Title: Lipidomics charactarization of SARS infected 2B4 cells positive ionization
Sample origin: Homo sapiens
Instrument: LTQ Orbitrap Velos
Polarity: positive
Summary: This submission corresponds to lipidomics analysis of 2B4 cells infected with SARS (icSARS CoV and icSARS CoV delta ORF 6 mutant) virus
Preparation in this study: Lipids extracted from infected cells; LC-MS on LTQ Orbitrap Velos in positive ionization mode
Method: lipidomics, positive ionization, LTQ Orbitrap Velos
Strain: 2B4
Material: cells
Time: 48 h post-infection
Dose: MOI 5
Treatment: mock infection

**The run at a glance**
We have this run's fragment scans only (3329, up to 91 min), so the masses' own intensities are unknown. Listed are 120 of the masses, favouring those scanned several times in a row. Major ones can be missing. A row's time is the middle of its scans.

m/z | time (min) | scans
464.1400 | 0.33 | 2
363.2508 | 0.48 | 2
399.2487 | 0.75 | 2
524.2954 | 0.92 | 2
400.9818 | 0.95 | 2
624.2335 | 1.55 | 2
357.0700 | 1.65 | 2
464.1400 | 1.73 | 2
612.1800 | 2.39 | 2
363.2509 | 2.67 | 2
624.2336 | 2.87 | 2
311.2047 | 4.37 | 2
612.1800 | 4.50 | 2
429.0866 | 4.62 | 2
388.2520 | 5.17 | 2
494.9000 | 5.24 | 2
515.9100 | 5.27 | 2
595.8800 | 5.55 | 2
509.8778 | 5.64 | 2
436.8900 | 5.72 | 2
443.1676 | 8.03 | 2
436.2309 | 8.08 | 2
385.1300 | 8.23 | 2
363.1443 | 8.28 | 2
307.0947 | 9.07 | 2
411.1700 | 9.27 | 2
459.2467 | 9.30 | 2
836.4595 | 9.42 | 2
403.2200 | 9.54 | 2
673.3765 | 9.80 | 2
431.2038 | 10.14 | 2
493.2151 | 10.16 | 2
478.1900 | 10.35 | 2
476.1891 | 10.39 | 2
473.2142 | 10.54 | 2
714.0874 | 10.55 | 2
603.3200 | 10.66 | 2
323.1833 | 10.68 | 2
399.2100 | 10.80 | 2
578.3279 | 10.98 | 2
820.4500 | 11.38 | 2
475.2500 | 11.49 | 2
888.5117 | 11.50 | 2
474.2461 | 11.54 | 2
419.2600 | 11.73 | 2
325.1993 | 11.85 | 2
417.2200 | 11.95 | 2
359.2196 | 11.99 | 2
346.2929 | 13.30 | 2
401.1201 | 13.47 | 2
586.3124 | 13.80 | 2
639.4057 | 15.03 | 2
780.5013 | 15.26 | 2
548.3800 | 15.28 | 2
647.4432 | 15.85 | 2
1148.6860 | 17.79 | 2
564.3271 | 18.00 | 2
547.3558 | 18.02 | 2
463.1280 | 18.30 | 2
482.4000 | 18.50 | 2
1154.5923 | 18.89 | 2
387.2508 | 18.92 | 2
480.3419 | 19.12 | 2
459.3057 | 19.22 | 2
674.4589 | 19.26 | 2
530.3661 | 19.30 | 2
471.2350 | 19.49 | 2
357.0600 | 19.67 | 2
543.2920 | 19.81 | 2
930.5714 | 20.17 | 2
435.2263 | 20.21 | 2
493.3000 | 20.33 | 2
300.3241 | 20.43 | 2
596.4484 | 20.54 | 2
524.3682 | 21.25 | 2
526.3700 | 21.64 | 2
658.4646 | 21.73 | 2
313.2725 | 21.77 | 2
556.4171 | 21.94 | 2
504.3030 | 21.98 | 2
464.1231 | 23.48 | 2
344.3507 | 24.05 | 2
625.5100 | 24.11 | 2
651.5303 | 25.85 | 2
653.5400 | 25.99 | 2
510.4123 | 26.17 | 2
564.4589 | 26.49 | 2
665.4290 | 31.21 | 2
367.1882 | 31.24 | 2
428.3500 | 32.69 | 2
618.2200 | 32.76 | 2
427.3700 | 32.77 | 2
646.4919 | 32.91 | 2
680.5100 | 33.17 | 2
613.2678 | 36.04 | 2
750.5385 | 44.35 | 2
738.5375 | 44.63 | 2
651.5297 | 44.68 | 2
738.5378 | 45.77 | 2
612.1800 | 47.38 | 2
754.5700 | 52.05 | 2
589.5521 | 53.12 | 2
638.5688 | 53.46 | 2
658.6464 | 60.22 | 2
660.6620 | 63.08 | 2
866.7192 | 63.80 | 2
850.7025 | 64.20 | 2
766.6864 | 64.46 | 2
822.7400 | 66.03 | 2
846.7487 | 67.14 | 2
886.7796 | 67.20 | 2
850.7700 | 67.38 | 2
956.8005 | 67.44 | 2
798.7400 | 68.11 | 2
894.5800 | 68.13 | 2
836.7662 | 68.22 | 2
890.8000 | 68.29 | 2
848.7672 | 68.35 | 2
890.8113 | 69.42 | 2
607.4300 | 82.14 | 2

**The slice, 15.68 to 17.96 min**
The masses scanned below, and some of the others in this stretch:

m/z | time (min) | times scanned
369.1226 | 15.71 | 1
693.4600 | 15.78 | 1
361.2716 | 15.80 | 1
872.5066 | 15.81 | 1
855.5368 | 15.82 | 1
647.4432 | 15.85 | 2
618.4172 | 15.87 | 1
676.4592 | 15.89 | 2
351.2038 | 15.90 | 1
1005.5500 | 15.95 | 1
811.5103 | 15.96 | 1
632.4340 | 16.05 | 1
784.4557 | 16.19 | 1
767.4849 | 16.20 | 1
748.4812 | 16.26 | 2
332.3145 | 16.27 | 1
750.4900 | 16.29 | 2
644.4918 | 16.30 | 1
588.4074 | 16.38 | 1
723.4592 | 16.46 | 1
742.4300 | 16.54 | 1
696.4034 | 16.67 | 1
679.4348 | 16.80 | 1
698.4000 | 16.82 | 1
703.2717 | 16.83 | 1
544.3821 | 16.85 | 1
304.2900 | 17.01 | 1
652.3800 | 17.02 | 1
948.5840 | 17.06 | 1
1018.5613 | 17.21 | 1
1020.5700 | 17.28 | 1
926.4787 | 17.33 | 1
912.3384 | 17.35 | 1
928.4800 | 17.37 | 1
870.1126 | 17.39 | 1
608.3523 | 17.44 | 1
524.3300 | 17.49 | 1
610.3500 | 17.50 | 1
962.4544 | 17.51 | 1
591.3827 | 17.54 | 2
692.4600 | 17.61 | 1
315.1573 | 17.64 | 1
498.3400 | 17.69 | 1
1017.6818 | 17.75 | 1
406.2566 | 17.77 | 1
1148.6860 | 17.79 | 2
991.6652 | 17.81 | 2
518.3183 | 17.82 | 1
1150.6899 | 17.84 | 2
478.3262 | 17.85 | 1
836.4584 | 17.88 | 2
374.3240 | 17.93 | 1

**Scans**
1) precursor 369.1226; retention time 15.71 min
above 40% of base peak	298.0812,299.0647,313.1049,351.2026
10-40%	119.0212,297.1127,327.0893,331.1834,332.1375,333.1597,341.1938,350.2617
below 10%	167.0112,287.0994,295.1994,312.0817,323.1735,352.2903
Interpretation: The ion is C21H22O4P+. This scan alone may not settle the call.

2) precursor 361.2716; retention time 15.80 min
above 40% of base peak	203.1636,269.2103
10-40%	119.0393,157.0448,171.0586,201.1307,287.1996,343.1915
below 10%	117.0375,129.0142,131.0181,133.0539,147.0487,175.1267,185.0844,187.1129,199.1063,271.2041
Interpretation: The ion is C23H37O3+. (p = 0.99).
Annotated peaks: m/z 203.1636 C11H23O3+; m/z 269.2103 C16H29O3+ loss of C7H8; m/z 271.2041 C19H27O+ loss of C4H10O2; m/z 287.1996 C19H27O2+ loss of C4H10O
Possible structures for C23H36O3 [M+H]+ (probability): Drostanolone propionate, CCC(=O)OC1CCC2C3CCC4CC(=O)C(C)CC4(C)C3CCC12C (25%); other (75%)

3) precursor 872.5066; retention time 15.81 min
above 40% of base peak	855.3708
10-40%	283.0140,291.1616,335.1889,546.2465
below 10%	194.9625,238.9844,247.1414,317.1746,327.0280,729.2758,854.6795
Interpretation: Best ion formula, uncertain: C48H74NO13+. This scan alone may not settle the call. Some main peaks are unassigned, so the spectrum may be mixed.

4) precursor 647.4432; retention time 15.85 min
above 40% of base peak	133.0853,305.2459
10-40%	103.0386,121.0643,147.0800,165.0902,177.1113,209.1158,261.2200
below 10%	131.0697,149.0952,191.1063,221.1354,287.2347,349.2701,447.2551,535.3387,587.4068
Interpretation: Fragments with one fitting formula: 133.0853 C6H13O3+, 131.0697 C6H11O3+, 121.0643 C8H9O+, 103.0386 C4H7O3+. Formula: undetermined. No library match.

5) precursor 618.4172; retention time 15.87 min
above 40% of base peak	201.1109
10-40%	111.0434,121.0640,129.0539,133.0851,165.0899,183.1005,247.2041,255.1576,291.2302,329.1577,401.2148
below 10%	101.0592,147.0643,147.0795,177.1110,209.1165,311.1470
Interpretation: Tentatively CCCCCCCCCc1ccc(OCCOCCOCCOCCOCCOCCOCCOCCC(=O)O)cc1 (C32H56O10, [M+NH4]+). (p = 0.61).
Annotated peaks: m/z 101.0592 C5H9O2+; m/z 111.0434 C6H7O2+; m/z 121.0640 C8H9O+; m/z 129.0539 C6H9O3+; m/z 133.0851 C6H13O3+; m/z 147.0643 C6H11O4+; m/z 147.0795 C10H11O+; m/z 165.0899 C10H13O2+; m/z 177.1110 C8H17O4+; m/z 183.1005 C10H15O3+; m/z 201.1109 C10H17O4+; m/z 209.1165 C12H17O3+; m/z 247.2041 C17H27O+; m/z 255.1576 C14H23O4+; m/z 291.2302 C19H31O2+; m/z 311.1470 C16H23O6+; m/z 329.1577 C16H25O7+; m/z 401.2148 C20H33O8+
Possible structures for C32H56O10 [M+NH4]+ (probability): CCCCCCCCCc1ccc(OCCOCCOCCOCCOCCOCCOCCOCCC(=O)O)cc1 (61%); other (39%)

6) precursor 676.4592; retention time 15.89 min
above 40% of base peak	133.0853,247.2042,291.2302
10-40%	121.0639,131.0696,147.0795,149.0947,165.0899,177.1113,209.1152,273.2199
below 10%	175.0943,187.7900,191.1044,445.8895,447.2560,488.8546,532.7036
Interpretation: [M+NH4]+ of C35H62O11; a weak lead is CCCCCCCCCc1ccc(OCCOCCOCCOCCOCCOCCOCCOCCOCCOCC=O)cc1 or something close to it. (p = 0.52). Class: Phenol ethers.
Annotated peaks: m/z 121.0639 C8H9O+; m/z 131.0696 C6H11O3+; m/z 133.0853 C6H13O3+; m/z 147.0795 C10H11O+; m/z 149.0947 C10H13O+; m/z 165.0899 C10H13O2+; m/z 177.1113 C8H17O4+; m/z 209.1152 C12H17O3+; m/z 247.2042 C17H27O+; m/z 273.2199 C19H29O+; m/z 291.2302 C19H31O2+; m/z 447.2560 C22H39O9+

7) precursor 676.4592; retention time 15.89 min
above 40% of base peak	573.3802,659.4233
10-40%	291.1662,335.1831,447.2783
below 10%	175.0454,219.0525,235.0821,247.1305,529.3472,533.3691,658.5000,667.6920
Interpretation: The ion is C35H66NO11+. This scan alone may not settle the call.

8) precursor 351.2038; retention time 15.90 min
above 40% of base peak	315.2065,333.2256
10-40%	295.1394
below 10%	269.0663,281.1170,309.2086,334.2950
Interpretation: Best ion formula, uncertain: C22H27N2O2+. This scan alone may not settle the call.

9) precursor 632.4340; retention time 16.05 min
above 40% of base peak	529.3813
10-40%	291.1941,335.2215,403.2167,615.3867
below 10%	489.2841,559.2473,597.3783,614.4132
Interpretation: Best ion formula, uncertain: C33H62NO10+. This scan alone may not settle the call.

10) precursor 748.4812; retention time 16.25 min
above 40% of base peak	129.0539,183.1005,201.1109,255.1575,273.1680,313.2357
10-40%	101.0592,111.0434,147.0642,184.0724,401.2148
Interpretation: C38H70NO13+; most likely C38H66O13 as [M+NH4]+. No structure assigned. (p = 0.84).
Annotated peaks: m/z 101.0592 C5H9O2+; m/z 111.0434 C6H7O2+; m/z 129.0539 C6H9O3+; m/z 147.0642 C6H11O4+; m/z 183.1005 C10H15O3+; m/z 201.1109 C10H17O4+; m/z 255.1575 C14H23O4+; m/z 273.1680 C14H25O5+; m/z 313.2357 C18H33O4+; m/z 401.2148 C20H33O8+

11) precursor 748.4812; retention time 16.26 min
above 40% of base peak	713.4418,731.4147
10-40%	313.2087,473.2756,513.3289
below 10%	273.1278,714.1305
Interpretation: Best ion formula, uncertain: C38H70NO13+. This scan alone may not settle the call. (p = 0.83).
Annotated peaks: m/z 513.3289 C27H47NO8+•; m/z 713.4418 C38H65O12+ loss of H2O + NH3

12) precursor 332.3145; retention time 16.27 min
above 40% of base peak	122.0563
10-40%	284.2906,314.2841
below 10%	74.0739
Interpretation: Best ion formula, uncertain: C19H42NO3+. This scan alone may not settle the call. Some main peaks are unassigned, so the spectrum may be mixed.

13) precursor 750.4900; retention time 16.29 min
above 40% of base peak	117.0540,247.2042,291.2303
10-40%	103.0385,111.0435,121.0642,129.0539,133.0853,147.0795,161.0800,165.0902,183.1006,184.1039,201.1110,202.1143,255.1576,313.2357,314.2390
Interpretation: Fragments with one fitting formula: 133.0853 C6H13O3+, 129.0539 C6H9O3+, 121.0642 C8H9O+, 117.0540 C5H9O3+, 111.0435 C6H7O2+, 103.0385 C4H7O3+. Formula: undetermined. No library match.

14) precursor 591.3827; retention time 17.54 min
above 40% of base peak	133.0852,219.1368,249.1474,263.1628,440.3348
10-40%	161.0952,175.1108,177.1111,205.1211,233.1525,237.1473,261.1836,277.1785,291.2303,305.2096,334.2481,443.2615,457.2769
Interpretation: Fragments with one fitting formula: 133.0852 C6H13O3+. Tentative formulas, best first: C32H56NaO8+ 0.16; C29H55N2O10+ 0.10. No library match.

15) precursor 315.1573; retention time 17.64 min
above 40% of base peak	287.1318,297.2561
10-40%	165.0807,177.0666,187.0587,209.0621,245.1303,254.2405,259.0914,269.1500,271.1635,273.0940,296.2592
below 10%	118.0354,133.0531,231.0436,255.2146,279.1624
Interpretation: Best ion formula, uncertain: C19H23O4+. This scan alone may not settle the call.

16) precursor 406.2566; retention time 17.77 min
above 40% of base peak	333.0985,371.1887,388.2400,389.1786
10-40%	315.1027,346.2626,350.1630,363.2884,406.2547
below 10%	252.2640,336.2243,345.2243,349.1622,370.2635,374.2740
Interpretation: Best ion formula, uncertain: C23H36NO5+. This scan alone may not settle the call. Some main peaks are unassigned, so the spectrum may be mixed.

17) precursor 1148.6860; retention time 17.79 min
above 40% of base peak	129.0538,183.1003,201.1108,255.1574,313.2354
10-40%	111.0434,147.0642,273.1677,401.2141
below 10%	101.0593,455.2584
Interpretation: Fragments with one fitting formula: 129.0538 C6H9O3+, 111.0434 C6H7O2+, 101.0593 C5H9O2+. Formula: undetermined. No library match.

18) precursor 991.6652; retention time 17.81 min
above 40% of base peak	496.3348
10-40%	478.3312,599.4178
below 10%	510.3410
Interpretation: Best ion formula, uncertain: C48H101N2O14P2+. (p = 0.82).
Annotated peaks: m/z 599.4178 C30H65O7P2+

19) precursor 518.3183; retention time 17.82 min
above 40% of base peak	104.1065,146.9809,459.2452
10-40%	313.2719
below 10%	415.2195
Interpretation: [M+Na]+ of LPC 16:0, C24H50NO7P; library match, given at the level the spectrum supports.
Annotated peaks: m/z 104.1065 C5H14NO+; m/z 146.9809 C2H5NaO4P+; m/z 313.2719 C19H37O3+; m/z 415.2195 C19H37NaO6P+; m/z 459.2452 C21H41NaO7P+ loss of C3H9N

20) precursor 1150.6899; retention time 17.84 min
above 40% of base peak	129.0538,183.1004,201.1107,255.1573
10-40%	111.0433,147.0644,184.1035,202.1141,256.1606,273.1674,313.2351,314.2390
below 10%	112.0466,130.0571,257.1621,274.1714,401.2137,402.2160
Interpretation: Fragments with one fitting formula: 129.0538 C6H9O3+. Formula: undetermined. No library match.

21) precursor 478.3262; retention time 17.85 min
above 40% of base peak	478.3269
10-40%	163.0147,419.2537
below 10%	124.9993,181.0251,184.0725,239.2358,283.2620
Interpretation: Likely the lipid LPC O-16:2 (C24H48NO6P, [M+H]+). (p = 0.73).
Annotated peaks: m/z 124.9993 C2H6O4P+; m/z 163.0147 C5H8O4P+; m/z 181.0251 C5H10O5P+; m/z 184.0725 C5H15NO4P+; m/z 239.2358 C16H31O+; m/z 283.2620 C18H35O2+; m/z 419.2537 C21H40O6P+ loss of C3H9N; m/z 478.3269 C24H49NO6P+ precursor

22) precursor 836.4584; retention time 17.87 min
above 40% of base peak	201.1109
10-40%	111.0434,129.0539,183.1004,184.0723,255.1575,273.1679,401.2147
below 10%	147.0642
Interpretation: C40H70NO17+; most likely C40H66O17 as [M+NH4]+. No structure assigned. (p = 0.78).
Annotated peaks: m/z 111.0434 C6H7O2+; m/z 129.0539 C6H9O3+; m/z 147.0642 C6H11O4+; m/z 183.1004 C10H15O3+; m/z 201.1109 C10H17O4+; m/z 255.1575 C14H23O4+; m/z 273.1679 C14H25O5+; m/z 401.2147 C20H33O8+
Possible structures for C40H66O17 [M+NH4]+ (probability): O=C(O)CCCCC(=O)OCCCCOC(=O)CCCCC(=O)OCCCCOC(=O)CCCCC(=O)OCCCCOC(=O)CCCCC(=O)OCCCCO (in silico) (20%); other (80%)

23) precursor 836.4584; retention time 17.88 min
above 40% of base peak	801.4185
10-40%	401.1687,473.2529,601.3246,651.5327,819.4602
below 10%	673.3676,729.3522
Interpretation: Best ion formula, uncertain: C40H70NO17+. This scan alone may not settle the call.

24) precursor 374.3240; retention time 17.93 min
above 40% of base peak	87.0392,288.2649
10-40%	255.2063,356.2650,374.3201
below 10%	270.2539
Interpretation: Best ion formula, uncertain: C21H44NO4+. This scan alone may not settle the call. Some main peaks are unassigned, so the spectrum may be mixed.

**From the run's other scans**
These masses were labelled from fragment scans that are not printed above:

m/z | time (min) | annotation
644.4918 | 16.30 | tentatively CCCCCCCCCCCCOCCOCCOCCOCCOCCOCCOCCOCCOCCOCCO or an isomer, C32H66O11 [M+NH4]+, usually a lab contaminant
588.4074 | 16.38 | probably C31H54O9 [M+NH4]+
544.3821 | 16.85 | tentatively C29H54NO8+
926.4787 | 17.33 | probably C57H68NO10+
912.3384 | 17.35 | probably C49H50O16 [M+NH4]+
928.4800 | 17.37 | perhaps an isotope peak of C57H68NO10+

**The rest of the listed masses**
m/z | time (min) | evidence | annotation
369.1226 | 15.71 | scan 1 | probably C21H22O4P+
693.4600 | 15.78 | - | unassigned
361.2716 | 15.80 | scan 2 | C23H37O3+
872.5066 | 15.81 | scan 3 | tentatively C48H74NO13+ (the spectrum may be mixed)
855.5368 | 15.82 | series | likely a PEG-type polymer or detergent, in a series with steps of C2H4O
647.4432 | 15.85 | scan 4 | unassigned
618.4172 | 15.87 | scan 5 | tentatively CCCCCCCCCc1ccc(OCCOCCOCCOCCOCCOCCOCCOCCC(=O)O)cc1, C32H56O10 [M+NH4]+, usually a lab contaminant
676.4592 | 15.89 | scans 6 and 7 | tentatively CCCCCCCCCc1ccc(OCCOCCOCCOCCOCCOCCOCCOCCOCCOCC=O)cc1 or an isomer, C35H62O11 [M+NH4]+, usually a lab contaminant
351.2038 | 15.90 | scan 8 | tentatively C22H27N2O2+
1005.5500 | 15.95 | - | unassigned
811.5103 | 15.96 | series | likely a PEG-type polymer or detergent, in a series with steps of C2H4O
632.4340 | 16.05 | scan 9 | tentatively C33H62NO10+
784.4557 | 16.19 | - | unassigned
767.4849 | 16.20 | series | likely a PEG-type polymer or detergent, in a series with steps of C2H4O
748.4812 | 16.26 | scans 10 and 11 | probably C38H66O13 [M+NH4]+
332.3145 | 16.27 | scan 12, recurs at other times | tentatively C19H42NO3+ (the spectrum may be mixed) (perhaps background, or a peak's tail)
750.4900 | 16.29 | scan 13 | unassigned
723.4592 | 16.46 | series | likely a PEG-type polymer or detergent, in a series with steps of C2H4O
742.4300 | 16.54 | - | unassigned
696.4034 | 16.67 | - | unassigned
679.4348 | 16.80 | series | likely a PEG-type polymer or detergent, in a series with steps of C2H4O
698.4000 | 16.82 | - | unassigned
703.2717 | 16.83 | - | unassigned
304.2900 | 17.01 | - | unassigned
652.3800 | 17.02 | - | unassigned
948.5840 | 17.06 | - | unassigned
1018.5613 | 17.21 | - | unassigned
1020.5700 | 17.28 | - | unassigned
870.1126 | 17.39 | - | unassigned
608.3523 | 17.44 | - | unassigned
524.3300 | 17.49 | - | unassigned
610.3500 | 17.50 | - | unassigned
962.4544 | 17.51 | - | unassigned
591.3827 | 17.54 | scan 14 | unassigned
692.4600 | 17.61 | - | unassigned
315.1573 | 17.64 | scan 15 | tentatively C19H23O4+
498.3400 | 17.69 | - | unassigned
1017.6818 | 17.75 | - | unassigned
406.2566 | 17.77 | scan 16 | tentatively C23H36NO5+ (the spectrum may be mixed)
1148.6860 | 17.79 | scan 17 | unassigned
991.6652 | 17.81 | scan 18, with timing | probably [2M+H]+ of the molecule that gives 518.3183 (putatively LPC 16:0)
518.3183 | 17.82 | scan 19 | putatively LPC 16:0, C24H50NO7P [M+Na]+
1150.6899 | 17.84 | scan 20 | unassigned
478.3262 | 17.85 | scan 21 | likely LPC O-16:2, C24H48NO6P [M+H]+
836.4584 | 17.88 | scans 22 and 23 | probably C40H66O17 [M+NH4]+
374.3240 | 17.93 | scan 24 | tentatively C21H44NO4+ (the spectrum may be mixed)

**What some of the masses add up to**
- At 17.82 min, 2 masses probably come from one molecule, putatively LPC 16:0 (C24H50NO7P): 518.3183 [M+Na]+ and 991.6652 [2M+H]+.